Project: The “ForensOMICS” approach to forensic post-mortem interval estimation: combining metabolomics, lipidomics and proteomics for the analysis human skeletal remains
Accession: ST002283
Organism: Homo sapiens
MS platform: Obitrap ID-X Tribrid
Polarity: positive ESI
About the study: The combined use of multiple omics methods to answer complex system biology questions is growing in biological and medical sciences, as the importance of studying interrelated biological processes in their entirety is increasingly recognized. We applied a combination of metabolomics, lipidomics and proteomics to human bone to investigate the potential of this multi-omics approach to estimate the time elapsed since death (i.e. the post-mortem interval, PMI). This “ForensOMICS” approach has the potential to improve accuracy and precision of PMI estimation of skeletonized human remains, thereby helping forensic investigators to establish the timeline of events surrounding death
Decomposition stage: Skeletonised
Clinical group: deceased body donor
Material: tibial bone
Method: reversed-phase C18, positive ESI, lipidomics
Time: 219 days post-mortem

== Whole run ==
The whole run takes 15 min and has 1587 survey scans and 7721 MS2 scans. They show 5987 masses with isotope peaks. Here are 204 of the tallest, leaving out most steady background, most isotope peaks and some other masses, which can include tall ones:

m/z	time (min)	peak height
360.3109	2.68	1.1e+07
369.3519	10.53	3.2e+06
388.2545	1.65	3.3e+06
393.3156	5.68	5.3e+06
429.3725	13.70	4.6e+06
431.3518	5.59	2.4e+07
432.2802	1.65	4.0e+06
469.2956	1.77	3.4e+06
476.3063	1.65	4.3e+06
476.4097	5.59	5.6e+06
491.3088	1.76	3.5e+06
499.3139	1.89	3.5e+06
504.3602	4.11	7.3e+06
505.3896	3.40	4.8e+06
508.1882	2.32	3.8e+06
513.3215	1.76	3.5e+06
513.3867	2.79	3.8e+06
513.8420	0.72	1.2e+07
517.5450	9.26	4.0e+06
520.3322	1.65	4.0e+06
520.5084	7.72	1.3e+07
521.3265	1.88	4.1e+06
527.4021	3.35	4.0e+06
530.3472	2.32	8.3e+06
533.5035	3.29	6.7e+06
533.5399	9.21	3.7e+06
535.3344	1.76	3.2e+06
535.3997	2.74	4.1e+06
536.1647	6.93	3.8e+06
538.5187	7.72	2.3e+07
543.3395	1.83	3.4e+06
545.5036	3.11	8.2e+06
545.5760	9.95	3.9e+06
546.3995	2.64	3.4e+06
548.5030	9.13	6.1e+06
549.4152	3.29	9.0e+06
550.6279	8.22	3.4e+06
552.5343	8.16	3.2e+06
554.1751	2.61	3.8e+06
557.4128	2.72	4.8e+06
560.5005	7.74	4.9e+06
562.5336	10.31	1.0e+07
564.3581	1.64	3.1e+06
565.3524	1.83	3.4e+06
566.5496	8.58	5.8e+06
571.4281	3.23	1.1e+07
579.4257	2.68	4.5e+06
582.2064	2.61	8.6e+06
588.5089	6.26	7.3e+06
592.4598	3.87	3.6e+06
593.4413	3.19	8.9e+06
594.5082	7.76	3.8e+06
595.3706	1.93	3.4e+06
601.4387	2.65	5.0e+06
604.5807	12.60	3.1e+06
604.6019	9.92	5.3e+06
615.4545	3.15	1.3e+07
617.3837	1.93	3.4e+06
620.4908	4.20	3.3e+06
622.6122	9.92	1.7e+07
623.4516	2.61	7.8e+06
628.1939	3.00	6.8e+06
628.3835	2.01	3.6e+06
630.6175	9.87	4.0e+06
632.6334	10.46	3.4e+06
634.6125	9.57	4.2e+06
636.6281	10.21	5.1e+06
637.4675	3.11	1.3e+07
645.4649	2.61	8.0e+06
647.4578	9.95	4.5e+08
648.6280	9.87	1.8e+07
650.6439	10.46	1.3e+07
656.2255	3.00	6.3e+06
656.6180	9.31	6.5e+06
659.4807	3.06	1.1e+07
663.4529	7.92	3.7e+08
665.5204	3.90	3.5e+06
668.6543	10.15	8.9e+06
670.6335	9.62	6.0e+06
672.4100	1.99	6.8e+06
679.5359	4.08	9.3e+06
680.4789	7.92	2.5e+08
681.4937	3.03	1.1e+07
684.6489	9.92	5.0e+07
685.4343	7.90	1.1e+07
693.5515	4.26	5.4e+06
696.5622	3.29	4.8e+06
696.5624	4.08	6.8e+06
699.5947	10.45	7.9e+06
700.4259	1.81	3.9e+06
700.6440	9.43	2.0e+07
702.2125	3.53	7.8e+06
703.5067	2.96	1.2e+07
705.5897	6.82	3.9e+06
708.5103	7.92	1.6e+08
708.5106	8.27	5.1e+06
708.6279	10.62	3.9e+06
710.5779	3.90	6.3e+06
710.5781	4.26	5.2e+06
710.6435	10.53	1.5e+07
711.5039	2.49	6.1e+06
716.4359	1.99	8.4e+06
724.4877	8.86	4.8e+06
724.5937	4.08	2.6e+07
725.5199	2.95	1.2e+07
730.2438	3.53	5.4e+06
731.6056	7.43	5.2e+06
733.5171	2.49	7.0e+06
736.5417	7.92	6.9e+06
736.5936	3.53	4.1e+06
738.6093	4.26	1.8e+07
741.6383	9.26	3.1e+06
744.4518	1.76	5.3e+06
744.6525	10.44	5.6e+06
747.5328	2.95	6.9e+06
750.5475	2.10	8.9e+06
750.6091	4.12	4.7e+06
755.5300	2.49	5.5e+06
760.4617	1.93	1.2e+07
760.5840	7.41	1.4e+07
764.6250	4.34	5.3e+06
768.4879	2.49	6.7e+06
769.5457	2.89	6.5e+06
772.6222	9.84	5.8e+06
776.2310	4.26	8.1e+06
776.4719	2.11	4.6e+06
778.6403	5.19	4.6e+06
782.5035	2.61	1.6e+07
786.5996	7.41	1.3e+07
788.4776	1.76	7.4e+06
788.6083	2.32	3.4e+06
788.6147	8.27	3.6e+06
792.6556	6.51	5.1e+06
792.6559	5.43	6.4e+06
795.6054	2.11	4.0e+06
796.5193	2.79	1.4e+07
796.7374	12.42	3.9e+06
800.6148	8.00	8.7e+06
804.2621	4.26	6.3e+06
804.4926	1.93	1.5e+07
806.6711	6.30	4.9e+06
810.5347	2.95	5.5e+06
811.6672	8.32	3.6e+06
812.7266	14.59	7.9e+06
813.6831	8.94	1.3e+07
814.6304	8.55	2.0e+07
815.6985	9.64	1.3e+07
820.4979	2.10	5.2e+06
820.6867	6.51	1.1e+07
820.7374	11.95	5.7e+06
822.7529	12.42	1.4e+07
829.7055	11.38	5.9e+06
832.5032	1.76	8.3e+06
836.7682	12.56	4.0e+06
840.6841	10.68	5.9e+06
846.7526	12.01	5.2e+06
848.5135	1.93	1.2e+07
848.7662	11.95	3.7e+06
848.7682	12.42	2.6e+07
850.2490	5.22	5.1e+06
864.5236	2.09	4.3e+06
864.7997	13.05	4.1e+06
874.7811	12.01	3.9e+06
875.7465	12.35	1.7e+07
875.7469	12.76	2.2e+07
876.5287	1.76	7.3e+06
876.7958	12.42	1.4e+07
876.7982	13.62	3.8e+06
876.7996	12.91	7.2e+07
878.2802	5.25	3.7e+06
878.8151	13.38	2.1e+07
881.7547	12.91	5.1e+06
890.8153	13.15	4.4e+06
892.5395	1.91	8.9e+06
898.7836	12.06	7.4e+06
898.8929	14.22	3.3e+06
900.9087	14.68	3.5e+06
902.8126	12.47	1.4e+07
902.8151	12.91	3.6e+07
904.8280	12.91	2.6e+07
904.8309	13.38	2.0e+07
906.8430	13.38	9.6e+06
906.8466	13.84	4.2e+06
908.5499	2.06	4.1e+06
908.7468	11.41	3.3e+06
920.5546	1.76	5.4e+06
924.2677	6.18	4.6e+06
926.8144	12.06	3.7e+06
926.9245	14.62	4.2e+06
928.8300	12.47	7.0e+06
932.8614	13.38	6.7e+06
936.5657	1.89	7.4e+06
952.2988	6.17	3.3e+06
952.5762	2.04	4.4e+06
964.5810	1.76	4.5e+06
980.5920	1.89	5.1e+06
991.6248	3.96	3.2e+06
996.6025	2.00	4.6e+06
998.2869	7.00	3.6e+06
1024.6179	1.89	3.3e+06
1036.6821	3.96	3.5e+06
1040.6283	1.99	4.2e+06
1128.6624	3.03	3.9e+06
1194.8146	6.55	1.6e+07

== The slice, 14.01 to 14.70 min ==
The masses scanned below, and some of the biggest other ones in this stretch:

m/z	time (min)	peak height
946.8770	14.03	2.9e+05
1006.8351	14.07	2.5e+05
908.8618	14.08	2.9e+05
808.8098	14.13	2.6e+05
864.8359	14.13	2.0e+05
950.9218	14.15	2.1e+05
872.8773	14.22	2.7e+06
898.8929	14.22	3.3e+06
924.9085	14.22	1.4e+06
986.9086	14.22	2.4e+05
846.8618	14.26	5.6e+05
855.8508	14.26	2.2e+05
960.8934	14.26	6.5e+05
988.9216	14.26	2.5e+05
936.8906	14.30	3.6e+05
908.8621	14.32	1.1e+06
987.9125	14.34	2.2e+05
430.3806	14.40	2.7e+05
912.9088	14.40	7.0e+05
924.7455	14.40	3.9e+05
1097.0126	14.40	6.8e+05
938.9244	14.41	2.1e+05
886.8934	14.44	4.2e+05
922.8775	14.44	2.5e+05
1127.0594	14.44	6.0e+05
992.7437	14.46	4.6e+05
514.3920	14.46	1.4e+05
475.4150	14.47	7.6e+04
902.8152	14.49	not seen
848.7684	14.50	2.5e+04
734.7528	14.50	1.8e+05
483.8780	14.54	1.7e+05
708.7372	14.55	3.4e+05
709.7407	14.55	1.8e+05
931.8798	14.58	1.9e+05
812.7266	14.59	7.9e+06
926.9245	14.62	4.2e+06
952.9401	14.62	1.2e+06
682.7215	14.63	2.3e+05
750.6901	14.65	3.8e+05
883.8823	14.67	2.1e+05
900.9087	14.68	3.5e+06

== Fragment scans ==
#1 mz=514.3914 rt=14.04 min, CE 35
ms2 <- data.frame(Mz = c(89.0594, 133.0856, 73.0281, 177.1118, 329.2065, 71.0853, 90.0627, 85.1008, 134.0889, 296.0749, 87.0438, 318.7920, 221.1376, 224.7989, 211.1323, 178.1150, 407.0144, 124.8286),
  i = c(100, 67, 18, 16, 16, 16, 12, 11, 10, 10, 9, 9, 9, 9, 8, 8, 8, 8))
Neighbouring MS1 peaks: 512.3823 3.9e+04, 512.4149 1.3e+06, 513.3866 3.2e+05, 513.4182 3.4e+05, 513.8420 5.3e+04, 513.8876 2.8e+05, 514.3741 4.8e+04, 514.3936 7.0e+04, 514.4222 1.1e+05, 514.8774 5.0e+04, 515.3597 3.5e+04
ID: Tentative composition C25H56NO9+. A better scan would help confirm this. The spectrum may be mixed.
Fragment ions:
- m/z 71.0853 C5H11+
- m/z 73.0281 C3H5O2+
- m/z 85.1008 C6H13+
- m/z 87.0438 C4H7O2+
- m/z 89.0594 C4H9O2+
- m/z 177.1118 C8H17O4+
- m/z 211.1323 C12H19O3+
- m/z 221.1376 C10H21O5+
Chance of each structure for C25H52O9 [M+NH4]+:
- CCCCCCCCCOCCOCCOCCOCCOCCOCCOCCOCCO: 0.29
- other: 0.71

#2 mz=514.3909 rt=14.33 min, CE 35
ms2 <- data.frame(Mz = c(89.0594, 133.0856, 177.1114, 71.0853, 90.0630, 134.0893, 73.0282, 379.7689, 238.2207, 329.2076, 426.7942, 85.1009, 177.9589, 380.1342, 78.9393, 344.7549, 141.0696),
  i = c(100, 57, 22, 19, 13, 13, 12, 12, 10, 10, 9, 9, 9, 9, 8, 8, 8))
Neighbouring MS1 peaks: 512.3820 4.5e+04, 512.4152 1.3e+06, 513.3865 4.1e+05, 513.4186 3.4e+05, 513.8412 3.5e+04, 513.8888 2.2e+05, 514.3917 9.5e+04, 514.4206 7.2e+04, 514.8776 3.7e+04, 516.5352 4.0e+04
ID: By mass alone: 141.0696 C11H9+, 89.0594 C4H9O2+, 85.1009 C6H13+, 73.0282 C3H5O2+, 71.0853 C5H11+. Often a marker: 89.0594 (polyethylene glycol unit); isomers are possible. The spectrum may be mixed.

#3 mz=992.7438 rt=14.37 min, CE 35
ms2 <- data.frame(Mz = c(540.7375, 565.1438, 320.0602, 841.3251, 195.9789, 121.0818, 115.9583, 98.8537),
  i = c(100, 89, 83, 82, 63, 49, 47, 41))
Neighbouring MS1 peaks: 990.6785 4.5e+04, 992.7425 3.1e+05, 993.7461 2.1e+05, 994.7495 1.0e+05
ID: Ion formula C50H106NO17+; adduct and structure open. A better scan would help confirm this. Much of the strong signal is not assigned to this ion.

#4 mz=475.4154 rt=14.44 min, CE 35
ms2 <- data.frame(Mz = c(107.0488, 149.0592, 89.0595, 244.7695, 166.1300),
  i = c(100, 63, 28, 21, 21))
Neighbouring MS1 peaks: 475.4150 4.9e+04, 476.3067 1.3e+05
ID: Tentatively octadecyl 3-(3-tert-butyl-4-hydroxyphenyl)propanoate, CCCCCCCCCCCCCCCCCCOC(=O)CCc1ccc(O)c(C(C)(C)C)c1 or a related isomer (C31H54O3, [M+H]+). Class: Fatty Acyls. A better scan would help confirm this.
Fragment ions:
- m/z 107.0488 C7H7O+
- m/z 149.0592 C9H9O2+

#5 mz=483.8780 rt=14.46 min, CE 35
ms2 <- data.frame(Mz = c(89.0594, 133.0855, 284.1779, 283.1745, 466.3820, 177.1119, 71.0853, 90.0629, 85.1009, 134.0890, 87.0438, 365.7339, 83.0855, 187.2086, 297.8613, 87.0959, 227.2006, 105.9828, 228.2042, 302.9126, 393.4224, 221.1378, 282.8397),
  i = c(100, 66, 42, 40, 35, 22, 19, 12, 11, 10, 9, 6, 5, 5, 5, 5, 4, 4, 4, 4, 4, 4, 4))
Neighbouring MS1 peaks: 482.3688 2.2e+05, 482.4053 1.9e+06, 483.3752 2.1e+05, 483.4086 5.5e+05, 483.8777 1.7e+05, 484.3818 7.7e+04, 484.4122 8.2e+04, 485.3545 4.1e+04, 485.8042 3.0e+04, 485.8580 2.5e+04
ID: By mass alone: 89.0594 C4H9O2+, 87.0438 C4H7O2+, 85.1009 C6H13+, 83.0855 C6H11+, 71.0853 C5H11+. Often a marker: 89.0594 (polyethylene glycol unit); isomers are possible. The spectrum may be mixed.

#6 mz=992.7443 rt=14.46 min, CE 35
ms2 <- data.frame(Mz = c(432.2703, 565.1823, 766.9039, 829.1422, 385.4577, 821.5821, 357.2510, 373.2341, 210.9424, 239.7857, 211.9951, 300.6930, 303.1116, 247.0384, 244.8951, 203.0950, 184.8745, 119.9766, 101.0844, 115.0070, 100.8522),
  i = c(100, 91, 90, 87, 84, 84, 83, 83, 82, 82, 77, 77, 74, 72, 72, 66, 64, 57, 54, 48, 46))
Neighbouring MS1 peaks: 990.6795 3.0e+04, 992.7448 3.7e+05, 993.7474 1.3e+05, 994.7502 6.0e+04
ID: Ion formula C50H106NO17+; adduct and structure open. A better scan would help confirm this. Much of the strong signal is not assigned to this ion.

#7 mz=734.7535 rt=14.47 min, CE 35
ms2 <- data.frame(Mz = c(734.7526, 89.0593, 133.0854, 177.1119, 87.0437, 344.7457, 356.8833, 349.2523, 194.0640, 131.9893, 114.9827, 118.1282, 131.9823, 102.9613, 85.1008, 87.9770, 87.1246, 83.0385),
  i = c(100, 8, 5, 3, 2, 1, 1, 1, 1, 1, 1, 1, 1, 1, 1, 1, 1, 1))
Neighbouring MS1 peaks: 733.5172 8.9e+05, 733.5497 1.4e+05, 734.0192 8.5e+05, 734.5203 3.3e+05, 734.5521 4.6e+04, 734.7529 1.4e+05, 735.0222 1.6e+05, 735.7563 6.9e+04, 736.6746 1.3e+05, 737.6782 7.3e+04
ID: By mass alone: 89.0593 C4H9O2+, 87.0437 C4H7O2+, 85.1008 C6H13+. Often a marker: 89.0593 (polyethylene glycol unit); isomers are possible. The spectrum may be mixed.

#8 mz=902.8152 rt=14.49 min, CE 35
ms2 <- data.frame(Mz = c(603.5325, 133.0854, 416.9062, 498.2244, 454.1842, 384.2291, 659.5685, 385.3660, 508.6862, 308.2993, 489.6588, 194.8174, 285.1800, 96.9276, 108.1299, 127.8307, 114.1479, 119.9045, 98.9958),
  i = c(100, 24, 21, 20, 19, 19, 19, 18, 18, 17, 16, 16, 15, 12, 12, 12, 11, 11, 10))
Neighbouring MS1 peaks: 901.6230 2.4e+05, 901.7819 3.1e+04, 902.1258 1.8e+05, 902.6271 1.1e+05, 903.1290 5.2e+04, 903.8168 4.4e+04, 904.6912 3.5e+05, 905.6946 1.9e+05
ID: Level 3: TG 54:3 | C57H104O6 | [M+NH4]+.
Fragment ions:
- m/z 385.3660 C24H49O3+
- m/z 603.5325 C39H71O4+

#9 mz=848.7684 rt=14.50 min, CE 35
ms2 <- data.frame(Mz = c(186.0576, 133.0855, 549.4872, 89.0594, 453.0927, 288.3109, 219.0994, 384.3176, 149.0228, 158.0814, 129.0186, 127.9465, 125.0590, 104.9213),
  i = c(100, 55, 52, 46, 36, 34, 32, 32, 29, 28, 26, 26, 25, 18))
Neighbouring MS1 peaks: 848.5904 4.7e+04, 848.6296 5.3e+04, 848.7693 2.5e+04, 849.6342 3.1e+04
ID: Tentative composition C53H102NO6+. The spectrum may be mixed.

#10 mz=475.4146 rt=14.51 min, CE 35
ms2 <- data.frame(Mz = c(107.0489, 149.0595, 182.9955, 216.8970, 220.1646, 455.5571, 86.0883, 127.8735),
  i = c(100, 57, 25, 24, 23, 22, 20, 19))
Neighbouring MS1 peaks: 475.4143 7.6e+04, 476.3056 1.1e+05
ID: Tentatively octadecyl 3-(3-tert-butyl-4-hydroxyphenyl)propanoate, CCCCCCCCCCCCCCCCCCOC(=O)CCc1ccc(O)c(C(C)(C)C)c1 or a related isomer (C31H54O3, [M+H]+). Class: Fatty Acyls. A better scan would help confirm this.
Fragment ions:
- m/z 107.0489 C7H7O+
- m/z 149.0595 C9H9O2+

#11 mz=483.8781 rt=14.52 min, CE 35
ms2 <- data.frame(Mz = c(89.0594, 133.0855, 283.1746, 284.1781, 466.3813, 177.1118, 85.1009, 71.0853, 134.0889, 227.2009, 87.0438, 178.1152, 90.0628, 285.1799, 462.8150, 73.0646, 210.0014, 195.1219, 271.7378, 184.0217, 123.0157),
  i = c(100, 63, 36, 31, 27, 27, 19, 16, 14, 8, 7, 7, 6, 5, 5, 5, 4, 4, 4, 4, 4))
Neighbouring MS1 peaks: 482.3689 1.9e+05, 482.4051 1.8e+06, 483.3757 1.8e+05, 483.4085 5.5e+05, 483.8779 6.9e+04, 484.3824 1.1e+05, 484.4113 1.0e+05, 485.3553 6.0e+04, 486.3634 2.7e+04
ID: By mass alone: 89.0594 C4H9O2+, 87.0438 C4H7O2+, 85.1009 C6H13+, 71.0853 C5H11+. Often a marker: 89.0594 (polyethylene glycol unit); isomers are possible. The spectrum may be mixed.

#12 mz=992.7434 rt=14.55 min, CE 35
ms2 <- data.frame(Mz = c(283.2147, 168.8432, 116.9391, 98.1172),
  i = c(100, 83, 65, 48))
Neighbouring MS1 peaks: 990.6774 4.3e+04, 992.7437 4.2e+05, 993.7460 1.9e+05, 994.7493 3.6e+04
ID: Ion formula C50H106NO17+; adduct and structure open. A better scan would help confirm this. Much of the strong signal is not assigned to this ion.

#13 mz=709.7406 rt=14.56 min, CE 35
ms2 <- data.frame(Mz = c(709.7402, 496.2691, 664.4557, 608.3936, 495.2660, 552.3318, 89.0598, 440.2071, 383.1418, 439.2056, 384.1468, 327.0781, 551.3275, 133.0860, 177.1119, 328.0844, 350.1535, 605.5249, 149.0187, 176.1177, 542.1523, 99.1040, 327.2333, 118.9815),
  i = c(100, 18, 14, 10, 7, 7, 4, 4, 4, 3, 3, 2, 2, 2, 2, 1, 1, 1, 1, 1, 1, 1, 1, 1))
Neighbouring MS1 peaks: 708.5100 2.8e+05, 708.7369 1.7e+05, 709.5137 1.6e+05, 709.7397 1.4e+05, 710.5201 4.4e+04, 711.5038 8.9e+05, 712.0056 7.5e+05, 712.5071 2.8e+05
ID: By mass alone: 89.0598 C4H9O2+. Often a marker: 89.0598 (polyethylene glycol unit); isomers are possible. The spectrum may be mixed.

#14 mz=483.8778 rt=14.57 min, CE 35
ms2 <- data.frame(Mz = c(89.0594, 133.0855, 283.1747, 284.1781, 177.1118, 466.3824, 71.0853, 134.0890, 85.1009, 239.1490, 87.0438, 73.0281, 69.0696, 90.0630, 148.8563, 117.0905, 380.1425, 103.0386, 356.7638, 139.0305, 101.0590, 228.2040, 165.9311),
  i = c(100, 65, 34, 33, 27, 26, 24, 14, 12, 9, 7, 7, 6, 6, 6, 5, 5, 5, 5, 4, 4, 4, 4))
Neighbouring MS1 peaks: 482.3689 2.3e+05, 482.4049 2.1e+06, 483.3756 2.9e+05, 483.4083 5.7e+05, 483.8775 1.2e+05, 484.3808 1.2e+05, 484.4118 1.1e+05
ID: By mass alone: 117.0905 C6H13O2+, 89.0594 C4H9O2+, 87.0438 C4H7O2+, 85.1009 C6H13+, 73.0281 C3H5O2+, 71.0853 C5H11+, 69.0696 C5H9+. Often a marker: 89.0594 (polyethylene glycol unit); isomers are possible. The spectrum may be mixed.

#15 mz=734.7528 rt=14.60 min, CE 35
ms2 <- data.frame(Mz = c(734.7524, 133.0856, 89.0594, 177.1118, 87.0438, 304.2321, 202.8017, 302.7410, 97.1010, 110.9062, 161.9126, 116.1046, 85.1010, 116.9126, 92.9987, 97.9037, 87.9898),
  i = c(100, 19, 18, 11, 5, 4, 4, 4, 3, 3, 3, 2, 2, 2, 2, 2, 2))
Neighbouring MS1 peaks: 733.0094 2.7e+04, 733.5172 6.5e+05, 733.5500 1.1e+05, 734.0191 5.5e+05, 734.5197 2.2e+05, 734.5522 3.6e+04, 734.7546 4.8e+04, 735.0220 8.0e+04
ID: By mass alone: 97.1010 C7H13+, 89.0594 C4H9O2+, 87.0438 C4H7O2+, 85.1010 C6H13+. Often a marker: 89.0594 (polyethylene glycol unit); isomers are possible. The spectrum may be mixed.

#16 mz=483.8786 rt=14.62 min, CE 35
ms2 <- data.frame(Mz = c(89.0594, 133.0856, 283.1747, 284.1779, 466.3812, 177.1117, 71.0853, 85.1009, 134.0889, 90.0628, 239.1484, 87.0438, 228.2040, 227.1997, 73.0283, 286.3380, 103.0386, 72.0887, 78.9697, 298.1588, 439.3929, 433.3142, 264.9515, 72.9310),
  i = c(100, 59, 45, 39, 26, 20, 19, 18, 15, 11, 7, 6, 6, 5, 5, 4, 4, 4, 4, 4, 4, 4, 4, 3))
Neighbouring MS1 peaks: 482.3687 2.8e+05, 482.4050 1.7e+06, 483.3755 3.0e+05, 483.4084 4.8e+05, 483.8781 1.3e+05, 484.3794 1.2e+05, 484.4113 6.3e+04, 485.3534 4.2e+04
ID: By mass alone: 89.0594 C4H9O2+, 87.0438 C4H7O2+, 85.1009 C6H13+, 71.0853 C5H11+. Often a marker: 89.0594 (polyethylene glycol unit); isomers are possible. The spectrum may be mixed.

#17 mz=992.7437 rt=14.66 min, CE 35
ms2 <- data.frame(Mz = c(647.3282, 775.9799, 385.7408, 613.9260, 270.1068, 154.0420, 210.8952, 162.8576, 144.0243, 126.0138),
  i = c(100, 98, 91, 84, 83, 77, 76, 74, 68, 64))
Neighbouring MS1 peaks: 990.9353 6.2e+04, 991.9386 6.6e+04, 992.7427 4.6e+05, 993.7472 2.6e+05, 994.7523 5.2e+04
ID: Ion formula C50H106NO17+; adduct and structure open. A better scan would help confirm this. Much of the strong signal is not assigned to this ion.

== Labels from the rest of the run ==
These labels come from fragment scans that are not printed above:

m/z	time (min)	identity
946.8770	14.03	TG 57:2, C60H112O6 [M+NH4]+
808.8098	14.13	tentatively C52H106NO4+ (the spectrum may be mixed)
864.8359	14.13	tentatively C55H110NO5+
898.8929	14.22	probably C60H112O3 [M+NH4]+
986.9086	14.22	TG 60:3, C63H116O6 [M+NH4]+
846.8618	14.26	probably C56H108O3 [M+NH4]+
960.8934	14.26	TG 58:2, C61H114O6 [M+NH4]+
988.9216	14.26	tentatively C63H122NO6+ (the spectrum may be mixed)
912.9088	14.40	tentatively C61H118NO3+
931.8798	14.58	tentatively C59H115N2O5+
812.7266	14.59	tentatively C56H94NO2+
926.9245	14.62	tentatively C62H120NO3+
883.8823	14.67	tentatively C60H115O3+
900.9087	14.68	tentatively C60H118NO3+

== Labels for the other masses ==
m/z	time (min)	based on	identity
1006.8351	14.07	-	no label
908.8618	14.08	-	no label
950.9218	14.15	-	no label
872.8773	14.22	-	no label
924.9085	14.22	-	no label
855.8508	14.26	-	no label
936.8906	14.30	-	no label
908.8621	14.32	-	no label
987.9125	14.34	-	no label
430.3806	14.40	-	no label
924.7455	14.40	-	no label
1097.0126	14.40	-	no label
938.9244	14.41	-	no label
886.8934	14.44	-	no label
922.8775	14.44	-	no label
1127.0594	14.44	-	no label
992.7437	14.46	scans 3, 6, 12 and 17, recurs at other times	probably C50H106NO17+ (the spectrum may be mixed) (perhaps background, or a peak's tail)
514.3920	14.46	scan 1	tentatively C25H56NO9+ (the spectrum may be mixed)
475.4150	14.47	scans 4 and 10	tentatively octadecyl 3-(3-tert-butyl-4-hydroxyphenyl)propanoate or an isomer, C31H54O3 [M+H]+, usually a lab contaminant
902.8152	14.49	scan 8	TG 54:3, C57H104O6 [M+NH4]+ (not in the survey scan, so doubtful)
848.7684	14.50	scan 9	tentatively C53H102NO6+ (the spectrum may be mixed)
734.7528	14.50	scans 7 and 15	no label
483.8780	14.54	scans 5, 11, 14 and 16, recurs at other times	no label (perhaps background, or a peak's tail)
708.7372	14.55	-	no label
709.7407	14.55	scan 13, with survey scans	probably an isotope peak of 708.7372
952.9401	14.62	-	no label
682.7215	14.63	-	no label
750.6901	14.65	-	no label